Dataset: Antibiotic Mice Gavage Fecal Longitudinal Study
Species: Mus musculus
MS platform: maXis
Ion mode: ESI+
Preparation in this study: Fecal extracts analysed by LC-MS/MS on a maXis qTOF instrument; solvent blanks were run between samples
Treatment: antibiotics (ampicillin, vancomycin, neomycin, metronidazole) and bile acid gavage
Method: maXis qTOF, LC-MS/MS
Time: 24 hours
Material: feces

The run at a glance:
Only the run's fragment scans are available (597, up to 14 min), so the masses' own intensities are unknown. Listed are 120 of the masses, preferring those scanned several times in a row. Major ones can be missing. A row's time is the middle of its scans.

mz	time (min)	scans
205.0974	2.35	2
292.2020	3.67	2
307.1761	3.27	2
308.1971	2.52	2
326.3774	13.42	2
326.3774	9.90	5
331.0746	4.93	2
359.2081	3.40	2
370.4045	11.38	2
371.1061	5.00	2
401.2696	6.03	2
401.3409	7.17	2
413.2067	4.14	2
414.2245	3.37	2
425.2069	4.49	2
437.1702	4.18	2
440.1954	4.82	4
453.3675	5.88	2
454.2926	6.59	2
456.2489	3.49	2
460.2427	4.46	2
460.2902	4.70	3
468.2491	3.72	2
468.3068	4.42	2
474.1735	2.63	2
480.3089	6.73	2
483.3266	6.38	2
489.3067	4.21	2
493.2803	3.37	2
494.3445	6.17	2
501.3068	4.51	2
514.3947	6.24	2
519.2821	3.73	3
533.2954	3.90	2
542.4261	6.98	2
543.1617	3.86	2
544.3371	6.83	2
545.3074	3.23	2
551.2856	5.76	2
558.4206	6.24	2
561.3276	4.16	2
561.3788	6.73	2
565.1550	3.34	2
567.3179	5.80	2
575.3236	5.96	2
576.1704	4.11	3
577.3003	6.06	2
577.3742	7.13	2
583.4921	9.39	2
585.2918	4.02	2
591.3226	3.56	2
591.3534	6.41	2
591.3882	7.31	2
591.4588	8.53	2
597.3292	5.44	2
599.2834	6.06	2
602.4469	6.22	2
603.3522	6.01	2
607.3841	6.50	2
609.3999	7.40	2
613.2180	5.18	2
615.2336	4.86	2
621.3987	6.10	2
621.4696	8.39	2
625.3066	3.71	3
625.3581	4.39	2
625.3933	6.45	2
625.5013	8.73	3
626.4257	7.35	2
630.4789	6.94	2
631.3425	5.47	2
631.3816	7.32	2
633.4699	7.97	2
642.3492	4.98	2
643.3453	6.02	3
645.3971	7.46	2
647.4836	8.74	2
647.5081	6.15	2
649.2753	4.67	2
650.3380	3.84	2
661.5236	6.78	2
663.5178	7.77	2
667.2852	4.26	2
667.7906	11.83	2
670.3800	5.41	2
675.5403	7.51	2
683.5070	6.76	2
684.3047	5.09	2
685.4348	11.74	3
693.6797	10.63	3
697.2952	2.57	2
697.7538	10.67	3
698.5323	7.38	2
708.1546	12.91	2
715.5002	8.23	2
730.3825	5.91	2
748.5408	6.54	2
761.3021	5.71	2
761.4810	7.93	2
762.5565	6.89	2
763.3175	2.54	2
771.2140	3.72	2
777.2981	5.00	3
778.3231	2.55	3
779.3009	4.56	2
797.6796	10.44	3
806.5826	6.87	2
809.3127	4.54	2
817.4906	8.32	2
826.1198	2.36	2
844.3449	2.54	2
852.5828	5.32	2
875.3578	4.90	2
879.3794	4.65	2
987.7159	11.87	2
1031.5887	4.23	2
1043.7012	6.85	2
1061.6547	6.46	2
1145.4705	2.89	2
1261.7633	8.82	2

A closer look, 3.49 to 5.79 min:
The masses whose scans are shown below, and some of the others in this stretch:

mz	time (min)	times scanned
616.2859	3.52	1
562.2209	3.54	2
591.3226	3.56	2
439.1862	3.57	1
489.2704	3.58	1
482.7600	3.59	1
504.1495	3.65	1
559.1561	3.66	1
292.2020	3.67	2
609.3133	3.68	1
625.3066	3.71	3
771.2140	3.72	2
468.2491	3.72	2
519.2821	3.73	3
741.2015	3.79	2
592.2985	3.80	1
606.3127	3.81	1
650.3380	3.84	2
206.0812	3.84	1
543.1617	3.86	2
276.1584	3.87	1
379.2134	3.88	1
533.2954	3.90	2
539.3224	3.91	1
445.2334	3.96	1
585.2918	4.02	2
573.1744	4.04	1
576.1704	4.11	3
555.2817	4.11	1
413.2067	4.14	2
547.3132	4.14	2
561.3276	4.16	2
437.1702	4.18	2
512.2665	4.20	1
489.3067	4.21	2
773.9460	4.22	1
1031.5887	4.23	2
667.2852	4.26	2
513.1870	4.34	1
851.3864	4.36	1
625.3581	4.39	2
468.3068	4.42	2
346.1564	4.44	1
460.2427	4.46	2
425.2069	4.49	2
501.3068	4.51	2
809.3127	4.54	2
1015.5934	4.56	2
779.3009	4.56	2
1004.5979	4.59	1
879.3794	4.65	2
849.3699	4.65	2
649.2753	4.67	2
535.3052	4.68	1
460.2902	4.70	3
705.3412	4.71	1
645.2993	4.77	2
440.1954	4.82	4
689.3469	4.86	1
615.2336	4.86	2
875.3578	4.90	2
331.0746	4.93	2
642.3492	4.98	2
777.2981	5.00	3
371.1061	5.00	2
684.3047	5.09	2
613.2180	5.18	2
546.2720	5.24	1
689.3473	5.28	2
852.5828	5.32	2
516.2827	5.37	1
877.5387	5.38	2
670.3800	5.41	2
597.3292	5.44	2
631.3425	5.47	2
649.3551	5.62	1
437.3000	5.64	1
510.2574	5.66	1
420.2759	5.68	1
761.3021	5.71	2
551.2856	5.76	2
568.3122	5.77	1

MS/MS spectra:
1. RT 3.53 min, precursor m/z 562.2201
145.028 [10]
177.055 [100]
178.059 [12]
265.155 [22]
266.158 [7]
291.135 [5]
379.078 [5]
C27H36N3O8S+; most likely C27H35N3O8S as [M+H]+. No structure assigned. Confidence 0.82.
Assigned peaks:
  145.028 C9H5O2+
  177.055 C10H9O3+
  265.155 C14H21N2O3+
  291.135 C15H19N2O4+
Chance of each structure for C27H35N3O8S [M+H]+:
  COc1cc(C=CC(=O)NCCCCNC(=O)CC(SCC(N)C(=O)O)c2ccc(O)c(OC)c2)ccc1O (in silico), p=0.17
  something else, p=0.83

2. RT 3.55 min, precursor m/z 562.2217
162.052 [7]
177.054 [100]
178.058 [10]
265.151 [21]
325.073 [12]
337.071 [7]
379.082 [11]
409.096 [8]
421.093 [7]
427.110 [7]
C27H36N3O8S+; most likely C27H35N3O8S as [M+H]+. No structure assigned. Confidence 0.78.
Assigned peaks:
  177.054 C10H9O3+
  325.073 C15H17O6S+
  409.096 C19H21O8S+
  421.093 C20H21O8S+
  427.110 C21H19N2O8+
Chance of each structure for C27H35N3O8S [M+H]+:
  COc1cc(C=CC(=O)NCCCCNC(=O)CC(SCC(N)C(=O)O)c2ccc(O)c(OC)c2)ccc1O (in silico), p=0.17
  something else, p=0.83

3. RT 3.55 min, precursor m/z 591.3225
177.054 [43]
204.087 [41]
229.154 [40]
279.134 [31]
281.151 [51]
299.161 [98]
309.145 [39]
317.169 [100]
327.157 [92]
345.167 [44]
C26H47N4O11+; most likely C26H46N4O11 as [M+H]+. No structure assigned. Confidence 0.73.
Assigned peaks:
  177.054 C10H9O3+
  204.087 C8H14NO5+
  229.154 C11H21N2O3+
  279.134 C14H19N2O4+
  281.151 C14H21N2O4+
  299.161 C14H23N2O5+
  309.145 C15H21N2O5+
  317.169 C14H25N2O6+
  345.167 C15H25N2O7+

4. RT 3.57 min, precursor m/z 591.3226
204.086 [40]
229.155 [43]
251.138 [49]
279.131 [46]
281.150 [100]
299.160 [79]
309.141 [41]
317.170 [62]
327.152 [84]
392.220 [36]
C26H47N4O11+; most likely C26H46N4O11 as [M+H]+. No structure assigned. Confidence 0.74.
Assigned peaks:
  204.086 C8H14NO5+
  229.155 C11H21N2O3+
  251.138 C13H19N2O3+
  281.150 C14H21N2O4+
  299.160 C14H23N2O5+
  309.141 C10H21N4O7+
  317.170 C14H25N2O6+
  327.152 C10H23N4O8+
  392.220 C22H32O6+•

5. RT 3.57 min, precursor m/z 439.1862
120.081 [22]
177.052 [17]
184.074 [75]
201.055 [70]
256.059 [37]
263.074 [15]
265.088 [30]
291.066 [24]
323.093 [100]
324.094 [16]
Small ions: 120.081 C8H10N+.

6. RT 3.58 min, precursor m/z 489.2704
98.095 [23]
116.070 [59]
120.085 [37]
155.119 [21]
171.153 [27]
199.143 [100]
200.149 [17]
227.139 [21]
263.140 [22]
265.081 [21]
Ion formula probably C25H37N4O6+. Confidence 0.55.
Assigned peaks:
  98.095 C6H12N+
  116.070 C5H10NO2+
  199.143 C10H19N2O2+
  227.139 C11H19N2O3+
  263.140 C14H19N2O3+
  265.081 C12H13N2O5+

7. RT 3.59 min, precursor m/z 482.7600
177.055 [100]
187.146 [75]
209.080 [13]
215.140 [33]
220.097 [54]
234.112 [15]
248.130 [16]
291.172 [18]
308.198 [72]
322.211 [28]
Unknown.

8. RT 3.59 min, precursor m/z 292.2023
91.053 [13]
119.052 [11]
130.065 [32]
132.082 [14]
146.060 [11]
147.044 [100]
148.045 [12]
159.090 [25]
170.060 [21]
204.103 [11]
Ion formula probably C16H26N3O2+. May be an in-source fragment. Confidence 0.51.
Assigned peaks:
  130.065 C9H8N+
  132.082 C9H10N+
  146.060 C9H8NO+
  147.044 C9H7O2+
  204.103 C12H14NO2+ (C4H12N2 lost)

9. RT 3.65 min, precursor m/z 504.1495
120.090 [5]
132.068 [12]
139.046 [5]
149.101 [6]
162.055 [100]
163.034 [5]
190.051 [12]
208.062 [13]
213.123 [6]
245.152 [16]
Ion formula probably C24H26NO11+. A better scan would help confirm this. Confidence 0.79.
Assigned peaks:
  162.055 C9H8NO2+
  245.152 C16H21O2+

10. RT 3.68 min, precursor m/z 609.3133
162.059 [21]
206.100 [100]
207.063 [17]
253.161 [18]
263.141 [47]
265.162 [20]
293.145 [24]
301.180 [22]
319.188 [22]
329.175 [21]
C29H45N4O10+; most likely C29H44N4O10 as [M+H]+. No structure assigned. A better scan would help confirm this. Confidence 0.83.
Assigned peaks:
  207.063 C9H9N3O3+•
  293.145 C10H21N4O6+
  301.180 C19H25O3+

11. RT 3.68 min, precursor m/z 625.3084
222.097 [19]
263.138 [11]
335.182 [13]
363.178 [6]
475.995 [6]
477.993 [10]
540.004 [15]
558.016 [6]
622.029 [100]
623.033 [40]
C29H45N4O11+; most likely C29H44N4O11 as [M+H]+. No structure assigned. Some main peaks are unassigned, so the spectrum may be mixed.

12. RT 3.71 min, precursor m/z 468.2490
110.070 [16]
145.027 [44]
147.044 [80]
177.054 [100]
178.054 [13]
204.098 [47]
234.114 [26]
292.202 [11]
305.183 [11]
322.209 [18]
[M+H]+ of C26H33N3O5; a weak lead is COc1cc(C=CC(=O)NCCCCNCCCNC(=O)C=Cc2ccc(O)cc2)ccc1O or something close to it. Confidence 0.52.
Assigned peaks:
  110.070 C5H8N3+
  147.044 C9H7O2+
  177.054 C10H9O3+
  204.098 C7H14N3O4+
  234.114 C16H14N2+•
  292.202 C16H26N3O2+
Chance of each structure for C26H33N3O5 [M+H]+:
  COc1cc(C=CC(=O)NCCCCNCCCNC(=O)C=Cc2ccc(O)cc2)ccc1O, p=0.06
  COc1cc(C=CC(=O)NCCCNCCCCNC(=O)C=Cc2ccc(O)cc2)ccc1O, p=0.05
  COc1cc(C=CC(=O)N(CCCCN)CCCNC(=O)C=Cc2ccc(O)cc2)ccc1O, p=0.04
  COc1cc(C=CC(=O)N(CCCN)CCCCNC(=O)C=Cc2ccc(O)cc2)ccc1O, p=0.04
  COc1cc(C=CC(=O)NCCCN(CCCCN)C(=O)C=Cc2ccc(O)cc2)ccc1O, p=0.03
  something else, p=0.78

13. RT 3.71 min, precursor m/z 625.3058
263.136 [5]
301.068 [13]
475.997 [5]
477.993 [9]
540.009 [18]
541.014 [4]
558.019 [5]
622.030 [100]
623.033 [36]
C29H45N4O11+; most likely C29H44N4O11 as [M+H]+. No structure assigned. Some main peaks are unassigned, so the spectrum may be mixed.

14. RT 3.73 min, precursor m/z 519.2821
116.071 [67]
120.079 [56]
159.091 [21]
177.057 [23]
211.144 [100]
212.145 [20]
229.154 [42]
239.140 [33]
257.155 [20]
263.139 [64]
C26H39N4O7+; most likely C26H38N4O7 as [M+H]+. No structure assigned. Confidence 0.90.
Assigned peaks:
  116.071 C5H10NO2+
  159.091 C10H11N2+
  177.057 C13H7N+•
  211.144 C11H19N2O2+
  229.154 C11H21N2O3+
  239.140 C15H17N3+•
  257.155 C17H21O2+
  263.139 C14H19N2O3+

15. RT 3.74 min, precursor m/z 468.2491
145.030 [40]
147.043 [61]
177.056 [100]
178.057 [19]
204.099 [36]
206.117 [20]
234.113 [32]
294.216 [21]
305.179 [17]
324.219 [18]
C26H34N3O5+; most likely C26H33N3O5 as [M+H]+. No structure assigned.

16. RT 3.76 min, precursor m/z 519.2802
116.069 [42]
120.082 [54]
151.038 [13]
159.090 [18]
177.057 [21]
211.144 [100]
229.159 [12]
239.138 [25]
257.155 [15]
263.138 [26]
Ion formula probably C26H39N4O7+. Confidence 0.53.
Assigned peaks:
  151.038 C8H7O3+
  177.057 C13H7N+•
  211.144 C11H19N2O2+
  229.159 C16H21O+
  239.138 C12H19N2O3+
  263.138 C14H19N2O3+

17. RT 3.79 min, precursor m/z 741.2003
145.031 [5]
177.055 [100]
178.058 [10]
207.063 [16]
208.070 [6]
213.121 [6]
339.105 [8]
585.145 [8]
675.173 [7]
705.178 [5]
C36H37O17+; most likely C36H36O17 as [M+H]+. No structure assigned. A better scan would help confirm this. Confidence 0.73.
Assigned peaks:
  177.055 C10H9O3+
  339.105 C16H19O8+
  585.145 C25H29O16+
  675.173 C35H31O14+
  705.178 C36H33O15+ (2 H2O lost)

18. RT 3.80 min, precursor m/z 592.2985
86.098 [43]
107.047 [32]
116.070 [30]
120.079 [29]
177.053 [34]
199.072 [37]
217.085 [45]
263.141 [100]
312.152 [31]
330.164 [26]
C28H42N5O9+; most likely C28H41N5O9 as [M+H]+. No structure assigned. A better scan would help confirm this. Confidence 0.86.
Assigned peaks:
  107.047 C5H5N3+•
  116.070 C5H10NO2+
  177.053 C8H7N3O2+•
  199.072 C11H9N3O+•
  217.085 C13H13O3+
  330.164 C14H24N3O6+

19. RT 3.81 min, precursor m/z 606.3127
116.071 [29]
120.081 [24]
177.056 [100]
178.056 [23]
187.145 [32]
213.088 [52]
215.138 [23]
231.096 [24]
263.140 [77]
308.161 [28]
C29H44N5O9+; most likely C29H43N5O9 as [M+H]+. No structure assigned. A better scan would help confirm this. Confidence 0.92.
Assigned peaks:
  116.071 C5H10NO2+
  120.081 C8H10N+
  187.145 C9H19N2O2+
  213.088 C9H13N2O4+
  215.138 C10H19N2O3+
  231.096 C9H15N2O5+
  263.140 C14H19N2O3+
  308.161 C15H22N3O4+

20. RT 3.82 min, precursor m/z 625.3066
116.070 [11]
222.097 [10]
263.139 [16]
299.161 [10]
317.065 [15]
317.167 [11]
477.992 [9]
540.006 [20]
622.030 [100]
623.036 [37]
C29H45N4O11+; most likely C29H44N4O11 as [M+H]+. No structure assigned. Some main peaks are unassigned, so the spectrum may be mixed.

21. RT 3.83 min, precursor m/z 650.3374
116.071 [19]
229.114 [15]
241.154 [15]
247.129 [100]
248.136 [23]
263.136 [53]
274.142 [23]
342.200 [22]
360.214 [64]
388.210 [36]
C31H48N5O10+; most likely C31H47N5O10 as [M+H]+. No structure assigned. Confidence 0.76.
Assigned peaks:
  116.071 C5H10NO2+
  229.114 C5H17N4O6+
  241.154 C12H21N2O3+
  247.129 C10H19N2O5+
  248.136 C8H18N5O4+

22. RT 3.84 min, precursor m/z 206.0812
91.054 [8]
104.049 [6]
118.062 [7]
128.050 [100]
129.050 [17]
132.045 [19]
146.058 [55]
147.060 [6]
[M+H]+ of C11H11NO3; best candidate, uncertain: Methyl oxindole-3-acetate, COC(=O)CC1C(=O)Nc2ccccc21. Confidence 0.67.
Assigned peaks:
  91.054 C7H7+
  104.049 C7H6N+
  128.050 C9H6N+ (C2H6O3 lost)
  132.045 C8H6NO+ (C3H6O2 lost)
Chance of each structure for C11H11NO3 [M+H]+:
  Methyl oxindole-3-acetate, COC(=O)CC1C(=O)Nc2ccccc21, p=0.67
  2-(4-oxo-2,3-dihydro-1H-quinolin-2-yl)acetic acid, O=C(O)CC1CC(=O)c2ccccc2N1, p=0.04
  something else, p=0.29

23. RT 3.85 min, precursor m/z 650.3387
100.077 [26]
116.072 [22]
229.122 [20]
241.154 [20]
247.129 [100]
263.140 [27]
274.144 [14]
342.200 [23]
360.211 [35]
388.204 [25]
C31H48N5O10+; most likely C31H47N5O10 as [M+H]+. No structure assigned. Confidence 0.76.
Assigned peaks:
  229.122 C15H17O2+
  241.154 C12H21N2O3+
  247.129 C10H19N2O5+
  263.140 C17H17N3+•
  274.144 C16H20NO3+
  360.211 C16H30N3O6+
  388.204 C12H30N5O9+

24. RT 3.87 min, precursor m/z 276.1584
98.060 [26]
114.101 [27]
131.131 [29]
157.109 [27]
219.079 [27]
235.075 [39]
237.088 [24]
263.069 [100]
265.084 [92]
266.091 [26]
Small ions: 98.060 C5H8NO+.

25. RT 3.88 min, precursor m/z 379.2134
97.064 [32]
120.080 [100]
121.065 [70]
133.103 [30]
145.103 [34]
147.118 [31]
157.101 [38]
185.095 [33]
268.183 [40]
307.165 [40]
Small ions: 157.101 C12H13+, 121.065 C8H9O+, 120.080 C8H10N+.

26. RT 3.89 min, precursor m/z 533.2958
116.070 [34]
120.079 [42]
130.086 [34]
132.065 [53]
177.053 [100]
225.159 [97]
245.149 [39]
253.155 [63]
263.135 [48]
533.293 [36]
C27H41N4O7+; most likely C27H40N4O7 as [M+H]+. No structure assigned. A better scan would help confirm this. Confidence 0.85.
Assigned peaks:
  116.070 C5H10NO2+
  130.086 C6H12NO2+
  132.065 C5H10NO3+
  225.159 C12H21N2O2+
  245.149 C11H21N2O4+
  253.155 C13H21N2O3+
  263.135 C9H19N4O5+
  533.293 C27H41N4O7+ (precursor)

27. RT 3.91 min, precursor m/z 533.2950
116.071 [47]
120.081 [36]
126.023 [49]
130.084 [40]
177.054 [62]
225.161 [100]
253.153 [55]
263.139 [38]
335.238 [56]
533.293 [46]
Small ions: 120.081 C8H10N+, 116.071 C5H10NO2+.

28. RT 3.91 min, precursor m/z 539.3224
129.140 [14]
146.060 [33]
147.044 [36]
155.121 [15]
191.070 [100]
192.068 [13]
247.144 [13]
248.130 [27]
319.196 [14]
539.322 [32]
C30H43N4O5+; most likely C30H42N4O5 as [M+H]+. No structure assigned. A better scan would help confirm this. Confidence 0.90.
Assigned peaks:
  146.060 C9H8NO+
  147.044 C9H7O2+
  191.070 C11H11O3+
  192.068 C13H8N2+•
  247.144 C14H19N2O2+
  248.130 C17H16N2+•
  319.196 C13H27N4O5+
  539.322 C30H43N4O5+ (precursor)
Chance of each structure for C30H42N4O5 [M+H]+:
  COc1ccc(C=CC(=O)N2CCCCNCCCNC(c3ccc(O)cc3)CC(=O)NCCC2)cc1OC (in silico), p=0.11
  something else, p=0.89

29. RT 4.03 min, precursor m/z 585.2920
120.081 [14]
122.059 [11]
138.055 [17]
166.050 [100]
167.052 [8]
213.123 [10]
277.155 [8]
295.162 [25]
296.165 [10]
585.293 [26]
Ion formula probably C30H41N4O8+. This ion alone may not settle the call. Confidence 0.59.
Assigned peaks:
  120.081 C8H10N+
  122.059 C5H6N4+•
  138.055 C7H8NO2+
  166.050 C8H8NO3+
  213.123 C10H17N2O3+
  277.155 C15H21N2O3+
  585.293 C30H41N4O8+ (precursor)

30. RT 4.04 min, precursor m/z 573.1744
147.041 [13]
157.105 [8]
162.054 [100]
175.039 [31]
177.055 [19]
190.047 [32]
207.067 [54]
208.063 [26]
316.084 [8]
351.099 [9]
Unassigned.

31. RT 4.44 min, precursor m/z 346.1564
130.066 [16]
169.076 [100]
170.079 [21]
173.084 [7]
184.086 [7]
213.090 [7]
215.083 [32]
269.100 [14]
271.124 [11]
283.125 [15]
C21H20N3O2+; most likely C21H19N3O2 as [M+H]+. No structure assigned. A better scan would help confirm this. Confidence 0.78.
Assigned peaks:
  169.076 C11H9N2+
  184.086 C11H10N3+
  213.090 C14H13O2+
  271.124 C19H15N2+ (C2H5NO2 lost)
Chance of each structure for C21H19N3O2 [M+H]+:
  O=C(O)C1Cc2c([nH]c3ccccc23)C(Cc2c[nH]c3ccccc23)N1, p=0.40
  O=C(O)C1Cc2c([nH]c3ccccc23)C(Cc2cc3ccccc3[nH]2)N1, p=0.06
  something else, p=0.54

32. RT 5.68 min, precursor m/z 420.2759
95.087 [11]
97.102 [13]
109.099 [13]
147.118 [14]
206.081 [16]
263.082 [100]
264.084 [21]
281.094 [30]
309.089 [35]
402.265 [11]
Neutral losses: H2O to 402.265. Small ions: 97.102 C7H13+.

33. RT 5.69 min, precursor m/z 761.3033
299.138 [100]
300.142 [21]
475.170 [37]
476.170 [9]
Ion formula probably C39H45N4O12+. Confidence 0.69.
Assigned peaks:
  299.138 C17H19N2O3+
  475.170 C23H27N2O9+

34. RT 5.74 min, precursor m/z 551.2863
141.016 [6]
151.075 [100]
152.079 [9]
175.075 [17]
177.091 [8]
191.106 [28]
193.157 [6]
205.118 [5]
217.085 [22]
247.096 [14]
Tentative formulas, best first: C33H40N2NaO4+, score 0.42.

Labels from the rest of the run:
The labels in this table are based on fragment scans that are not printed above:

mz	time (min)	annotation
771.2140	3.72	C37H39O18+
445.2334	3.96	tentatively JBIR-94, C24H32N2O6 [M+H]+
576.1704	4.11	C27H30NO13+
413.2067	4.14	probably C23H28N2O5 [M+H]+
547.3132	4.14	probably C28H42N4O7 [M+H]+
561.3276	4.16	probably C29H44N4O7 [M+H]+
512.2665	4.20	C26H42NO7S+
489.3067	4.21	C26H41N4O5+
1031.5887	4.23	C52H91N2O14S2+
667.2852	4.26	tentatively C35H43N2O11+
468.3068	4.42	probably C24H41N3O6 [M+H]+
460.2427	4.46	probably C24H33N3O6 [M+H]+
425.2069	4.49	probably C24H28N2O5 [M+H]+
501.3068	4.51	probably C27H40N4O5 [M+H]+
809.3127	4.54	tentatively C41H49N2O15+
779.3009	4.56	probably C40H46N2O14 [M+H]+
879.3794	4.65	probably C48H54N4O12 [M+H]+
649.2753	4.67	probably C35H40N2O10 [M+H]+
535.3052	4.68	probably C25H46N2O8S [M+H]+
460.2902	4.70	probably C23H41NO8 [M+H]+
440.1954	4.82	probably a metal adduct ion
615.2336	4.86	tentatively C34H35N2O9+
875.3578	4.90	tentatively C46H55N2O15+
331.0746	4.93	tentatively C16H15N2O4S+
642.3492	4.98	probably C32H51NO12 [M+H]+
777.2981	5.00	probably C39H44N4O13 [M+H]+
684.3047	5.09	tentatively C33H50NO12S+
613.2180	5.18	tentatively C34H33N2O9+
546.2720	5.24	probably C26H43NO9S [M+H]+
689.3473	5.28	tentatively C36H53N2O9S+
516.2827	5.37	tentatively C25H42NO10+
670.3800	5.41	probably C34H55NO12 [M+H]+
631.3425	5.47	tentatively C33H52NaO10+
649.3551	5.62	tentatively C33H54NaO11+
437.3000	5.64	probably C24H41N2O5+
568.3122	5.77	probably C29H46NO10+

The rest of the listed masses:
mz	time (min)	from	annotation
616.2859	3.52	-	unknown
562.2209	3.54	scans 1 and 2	probably C27H35N3O8S [M+H]+
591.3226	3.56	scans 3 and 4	probably C26H46N4O11 [M+H]+
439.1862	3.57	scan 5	unknown
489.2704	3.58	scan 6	tentatively C25H37N4O6+
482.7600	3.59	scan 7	unknown
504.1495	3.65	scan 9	tentatively C24H26NO11+
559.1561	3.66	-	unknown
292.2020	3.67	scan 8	tentatively C16H26N3O2+
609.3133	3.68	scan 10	probably C29H44N4O10 [M+H]+
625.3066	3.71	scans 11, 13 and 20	probably C29H44N4O11 [M+H]+ (the spectrum may be mixed)
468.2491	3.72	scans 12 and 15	tentatively COc1cc(C=CC(=O)NCCCCNCCCNC(=O)C=Cc2ccc(O)cc2)ccc1O or an isomer, C26H33N3O5 [M+H]+
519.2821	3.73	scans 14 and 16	probably C26H38N4O7 [M+H]+
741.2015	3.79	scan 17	probably C36H36O17 [M+H]+
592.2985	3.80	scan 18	probably C28H41N5O9 [M+H]+
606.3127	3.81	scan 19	probably C29H43N5O9 [M+H]+
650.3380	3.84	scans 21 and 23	probably C31H47N5O10 [M+H]+
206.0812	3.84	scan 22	tentatively Methyl oxindole-3-acetate, C11H11NO3 [M+H]+
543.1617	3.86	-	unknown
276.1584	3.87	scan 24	unknown
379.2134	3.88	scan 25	unknown
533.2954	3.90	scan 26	probably C27H40N4O7 [M+H]+
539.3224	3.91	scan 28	probably C30H42N4O5 [M+H]+
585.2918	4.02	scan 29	tentatively C30H41N4O8+
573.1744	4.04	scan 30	unknown
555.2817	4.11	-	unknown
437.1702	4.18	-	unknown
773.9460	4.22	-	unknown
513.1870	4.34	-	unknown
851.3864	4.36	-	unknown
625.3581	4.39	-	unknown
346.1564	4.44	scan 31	probably C21H19N3O2 [M+H]+
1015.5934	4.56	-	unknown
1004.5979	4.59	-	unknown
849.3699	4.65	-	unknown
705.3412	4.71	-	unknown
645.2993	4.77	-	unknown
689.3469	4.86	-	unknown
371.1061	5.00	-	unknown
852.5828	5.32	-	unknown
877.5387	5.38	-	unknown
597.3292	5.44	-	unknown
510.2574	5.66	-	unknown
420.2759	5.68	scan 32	unknown
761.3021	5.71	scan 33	tentatively C39H45N4O12+
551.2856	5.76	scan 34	unknown